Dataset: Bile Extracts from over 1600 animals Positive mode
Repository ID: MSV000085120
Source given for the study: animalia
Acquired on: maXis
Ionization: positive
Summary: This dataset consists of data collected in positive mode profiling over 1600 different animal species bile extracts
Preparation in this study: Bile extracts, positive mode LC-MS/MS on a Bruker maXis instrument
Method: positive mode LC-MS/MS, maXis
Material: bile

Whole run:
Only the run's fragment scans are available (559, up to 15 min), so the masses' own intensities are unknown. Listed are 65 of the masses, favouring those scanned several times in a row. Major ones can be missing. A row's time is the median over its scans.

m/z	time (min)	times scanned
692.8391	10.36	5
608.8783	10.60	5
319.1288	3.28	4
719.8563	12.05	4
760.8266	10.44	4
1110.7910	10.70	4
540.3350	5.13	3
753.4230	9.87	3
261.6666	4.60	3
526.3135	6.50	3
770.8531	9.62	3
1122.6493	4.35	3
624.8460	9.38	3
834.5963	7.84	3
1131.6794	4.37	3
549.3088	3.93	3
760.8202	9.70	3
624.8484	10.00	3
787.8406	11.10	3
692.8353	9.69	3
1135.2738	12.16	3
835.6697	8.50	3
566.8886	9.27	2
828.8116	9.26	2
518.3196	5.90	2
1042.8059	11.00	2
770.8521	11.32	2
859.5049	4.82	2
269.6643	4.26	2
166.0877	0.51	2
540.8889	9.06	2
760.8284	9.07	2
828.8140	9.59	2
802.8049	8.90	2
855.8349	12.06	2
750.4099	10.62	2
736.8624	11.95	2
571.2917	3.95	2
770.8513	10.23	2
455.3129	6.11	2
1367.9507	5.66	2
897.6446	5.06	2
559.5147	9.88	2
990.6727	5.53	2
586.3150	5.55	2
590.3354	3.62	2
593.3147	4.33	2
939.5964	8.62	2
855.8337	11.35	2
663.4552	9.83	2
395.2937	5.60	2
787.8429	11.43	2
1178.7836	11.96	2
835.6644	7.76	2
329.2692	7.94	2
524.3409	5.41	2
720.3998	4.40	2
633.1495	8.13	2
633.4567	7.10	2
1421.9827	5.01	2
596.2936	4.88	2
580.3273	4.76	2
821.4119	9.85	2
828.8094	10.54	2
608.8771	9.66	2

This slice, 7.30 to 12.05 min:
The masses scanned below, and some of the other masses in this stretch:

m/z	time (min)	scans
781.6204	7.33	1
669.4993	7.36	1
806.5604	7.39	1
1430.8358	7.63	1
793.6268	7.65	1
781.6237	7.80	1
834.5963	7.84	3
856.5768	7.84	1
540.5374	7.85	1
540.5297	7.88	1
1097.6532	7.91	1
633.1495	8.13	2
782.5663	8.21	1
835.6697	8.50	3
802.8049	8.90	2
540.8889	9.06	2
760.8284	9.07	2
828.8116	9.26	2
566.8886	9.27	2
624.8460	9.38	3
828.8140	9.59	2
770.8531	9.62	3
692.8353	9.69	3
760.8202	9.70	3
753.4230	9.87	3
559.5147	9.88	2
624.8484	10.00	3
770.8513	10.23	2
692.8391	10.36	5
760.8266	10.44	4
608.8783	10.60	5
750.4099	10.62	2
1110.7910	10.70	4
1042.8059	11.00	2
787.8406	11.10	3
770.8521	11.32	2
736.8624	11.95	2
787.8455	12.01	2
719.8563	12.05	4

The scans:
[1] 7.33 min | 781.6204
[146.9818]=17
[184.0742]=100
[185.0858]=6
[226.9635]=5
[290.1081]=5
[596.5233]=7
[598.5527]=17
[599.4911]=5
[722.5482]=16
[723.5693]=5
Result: Ion formula C43H87N2NaO6P+; adduct and structure open. (p = 0.96).
Peak assignments:
  722.5482: C40H78NNaO6P+ loss of C3H9N
  146.9818: C2H5NaO4P+

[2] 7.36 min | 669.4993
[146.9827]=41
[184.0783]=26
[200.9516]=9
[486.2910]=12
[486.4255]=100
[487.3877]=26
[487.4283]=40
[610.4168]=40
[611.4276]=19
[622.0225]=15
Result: Likely formula C35H71N2O6P ([M+Na]+, ion C35H71N2NaO6P+). A better scan would help confirm this. (p = 0.85).
Peak assignments:
  610.4168: C32H62NNaO6P+ loss of C3H9N
  486.2910: C23H46NNaO6P+

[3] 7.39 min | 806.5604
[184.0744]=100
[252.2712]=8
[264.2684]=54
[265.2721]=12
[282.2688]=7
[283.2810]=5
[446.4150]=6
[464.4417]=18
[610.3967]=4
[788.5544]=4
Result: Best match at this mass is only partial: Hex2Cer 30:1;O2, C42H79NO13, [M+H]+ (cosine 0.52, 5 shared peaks).

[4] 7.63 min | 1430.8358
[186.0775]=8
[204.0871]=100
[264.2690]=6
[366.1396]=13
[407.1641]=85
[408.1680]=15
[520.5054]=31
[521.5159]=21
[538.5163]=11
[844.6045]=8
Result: Likely formula C68H123N3O28 ([M+H]+, ion C68H124N3O28+). (p = 0.95). Class: Sphingolipids.
Chance of each structure for C68H123N3O28 [M+H]+:
  19% Forssman d18:1/16:0, CCCCCCCCCCCCCC=CC(O)C(COC1OC(CO)C(OC2OC(CO)C(OC3OC(CO)C(O)C(OC4OC(CO)C(O)C(OC5OC(CO)C(O)C(O)C5NC(C)=O)C4NC(C)=O)C3O)C(O)C2O)C(O)C1O)NC(=O)CCCCCCCCCCCCCCC
  17% i-Forssman d18:1/16:0, CCCCCCCCCCCCCC=CC(O)C(COC1OC(CO)C(OC2OC(CO)C(O)C(OC3OC(CO)C(O)C(OC4OC(CO)C(O)C(OC5OC(CO)C(O)C(O)C5NC(C)=O)C4NC(C)=O)C3O)C2O)C(O)C1O)NC(=O)CCCCCCCCCCCCCCC
  4% CCCCCCCCCCCCCC=CC(O)C(COC1OC(CO)C(OC2OC(CO)C(OC3OC(CO)C(O)C(OC4OC(COC5OC(CO)C(O)C(O)C5NC(C)=O)C(O)C(O)C4NC(C)=O)C3O)C(O)C2O)C(O)C1O)NC(=O)CCCCCCCCCCCCCCC
  60% not listed
Peak assignments:
  366.1396: C14H24NO10+
  264.2690: C18H34N+
  204.0871: C8H14NO5+
  186.0775: C8H12NO4+

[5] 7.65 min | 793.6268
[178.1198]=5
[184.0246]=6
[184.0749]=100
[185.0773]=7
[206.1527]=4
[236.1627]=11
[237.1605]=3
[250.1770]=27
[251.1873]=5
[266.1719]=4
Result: Tentatively the lipid SM 41:5;O2 (C46H85N2O6P, [M+H]+). (p = 0.63).
Peak assignments:
  236.1627: C14H22NO2+
  206.1527: C13H20NO+
  184.0749: C12H10NO+

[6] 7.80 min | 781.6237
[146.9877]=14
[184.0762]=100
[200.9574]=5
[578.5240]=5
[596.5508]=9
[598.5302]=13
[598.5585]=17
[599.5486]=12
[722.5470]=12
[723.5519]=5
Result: Ion formula C43H87N2NaO6P+; adduct and structure open. (p = 0.96). Class: Sphingolipids.
Peak assignments:
  722.5470: C40H78NNaO6P+ loss of C3H9N
  184.0762: C12H10NO+

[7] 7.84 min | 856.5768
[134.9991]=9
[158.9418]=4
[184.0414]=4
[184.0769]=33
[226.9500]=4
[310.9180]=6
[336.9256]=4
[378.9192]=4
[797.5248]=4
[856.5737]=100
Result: Ion formula C48H84NNaO8P+; adduct and structure open. A better scan would help confirm this. (p = 0.95).
Peak assignments:
  856.5737: C48H84NNaO8P+ (precursor)
  184.0769: C12H10NO+

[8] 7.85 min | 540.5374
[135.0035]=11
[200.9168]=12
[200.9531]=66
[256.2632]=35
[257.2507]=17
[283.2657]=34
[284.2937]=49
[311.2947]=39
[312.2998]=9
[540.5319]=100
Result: Ion formula C34H70NO3+; adduct and structure open. A better scan would help confirm this.

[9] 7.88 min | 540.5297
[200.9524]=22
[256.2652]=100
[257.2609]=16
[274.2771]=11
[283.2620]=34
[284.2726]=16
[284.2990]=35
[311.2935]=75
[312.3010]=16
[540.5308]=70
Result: Ion formula probably C34H70NO3+. A better scan would help confirm this. (p = 0.75).
Peak assignments:
  540.5308: C34H70NO3+ (precursor)
  311.2935: C20H39O2+
  283.2620: C18H35O2+
  256.2652: C16H34NO+

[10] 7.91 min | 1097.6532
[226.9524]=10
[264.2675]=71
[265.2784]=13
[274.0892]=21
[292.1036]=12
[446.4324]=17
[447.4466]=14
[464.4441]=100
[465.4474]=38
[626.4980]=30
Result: Tentatively GM3 d18:1/12:0, CCCCCCCCCCCCCC=CC(O)C(COC1OC(CO)C(OC2OC(CO)C(O)C(OC3(C(=O)O)CC(O)C(NC(C)=O)C(C(O)C(O)CO)O3)C2O)C(O)C1O)NC(=O)CCCCCCCCCCC or a related isomer (C53H96N2O21, [M+H]+). (p = 0.52).
Chance of each structure for C53H96N2O21 [M+H]+:
  40% GM3 d18:1/12:0, CCCCCCCCCCCCCC=CC(O)C(COC1OC(CO)C(OC2OC(CO)C(O)C(OC3(C(=O)O)CC(O)C(NC(C)=O)C(C(O)C(O)CO)O3)C2O)C(O)C1O)NC(=O)CCCCCCCCCCC
  60% not listed
Peak assignments:
  626.4980: C36H68NO7+
  464.4441: C30H58NO2+
  446.4324: C30H56NO+
  292.1036: C11H18NO8+
  264.2675: C18H34N+

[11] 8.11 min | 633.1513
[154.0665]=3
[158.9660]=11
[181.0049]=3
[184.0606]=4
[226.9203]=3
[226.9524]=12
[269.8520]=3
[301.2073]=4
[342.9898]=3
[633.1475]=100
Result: Reads as siloxane background ion. A better scan would help confirm this. (p = 0.93)

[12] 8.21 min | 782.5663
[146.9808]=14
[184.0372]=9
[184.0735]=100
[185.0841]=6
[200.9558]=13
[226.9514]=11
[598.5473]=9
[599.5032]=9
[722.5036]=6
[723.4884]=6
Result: Probably PC 36:4, C44H80NO8P, as [M+H]+. (p = 0.74).
Peak assignments:
  723.4884: C41H72O8P+ loss of C3H9N
  599.5032: C39H67O4+
  184.0735: C5H15NO4P+

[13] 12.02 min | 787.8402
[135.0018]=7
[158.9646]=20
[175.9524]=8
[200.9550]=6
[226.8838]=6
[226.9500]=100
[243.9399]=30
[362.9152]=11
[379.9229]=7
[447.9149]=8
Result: Reads as salt cluster ion (C10NO13F15Na7+). (p = 0.51)

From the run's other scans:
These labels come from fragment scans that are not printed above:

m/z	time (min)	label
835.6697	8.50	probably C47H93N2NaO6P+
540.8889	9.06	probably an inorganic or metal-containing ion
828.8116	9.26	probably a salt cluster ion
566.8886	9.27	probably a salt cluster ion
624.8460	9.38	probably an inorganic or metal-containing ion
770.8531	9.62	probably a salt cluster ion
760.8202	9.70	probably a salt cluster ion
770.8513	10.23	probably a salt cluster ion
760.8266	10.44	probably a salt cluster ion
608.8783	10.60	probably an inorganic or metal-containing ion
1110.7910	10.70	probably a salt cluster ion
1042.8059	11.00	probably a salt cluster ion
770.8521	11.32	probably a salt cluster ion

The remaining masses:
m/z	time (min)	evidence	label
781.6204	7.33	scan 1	C43H87N2NaO6P+
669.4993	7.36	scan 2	probably C35H71N2O6P [M+Na]+
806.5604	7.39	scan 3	unassigned
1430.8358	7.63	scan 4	probably C68H123N3O28 [M+H]+
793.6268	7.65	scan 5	tentatively SM 41:5;O2, C46H85N2O6P [M+H]+
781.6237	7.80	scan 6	C43H87N2NaO6P+
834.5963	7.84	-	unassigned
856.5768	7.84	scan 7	probably C48H84NNaO8P+
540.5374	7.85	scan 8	probably C34H70NO3+
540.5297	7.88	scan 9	tentatively C34H70NO3+
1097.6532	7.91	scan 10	tentatively GM3 d18:1/12:0 or an isomer, C53H96N2O21 [M+H]+
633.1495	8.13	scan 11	probably a siloxane background ion
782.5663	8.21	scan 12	likely PC 36:4, C44H80NO8P [M+H]+
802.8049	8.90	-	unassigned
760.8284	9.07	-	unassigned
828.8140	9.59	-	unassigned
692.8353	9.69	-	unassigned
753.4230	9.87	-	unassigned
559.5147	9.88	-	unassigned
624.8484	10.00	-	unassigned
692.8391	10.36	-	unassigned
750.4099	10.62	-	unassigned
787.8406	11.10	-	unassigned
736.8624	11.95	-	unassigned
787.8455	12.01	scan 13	probably a salt cluster ion
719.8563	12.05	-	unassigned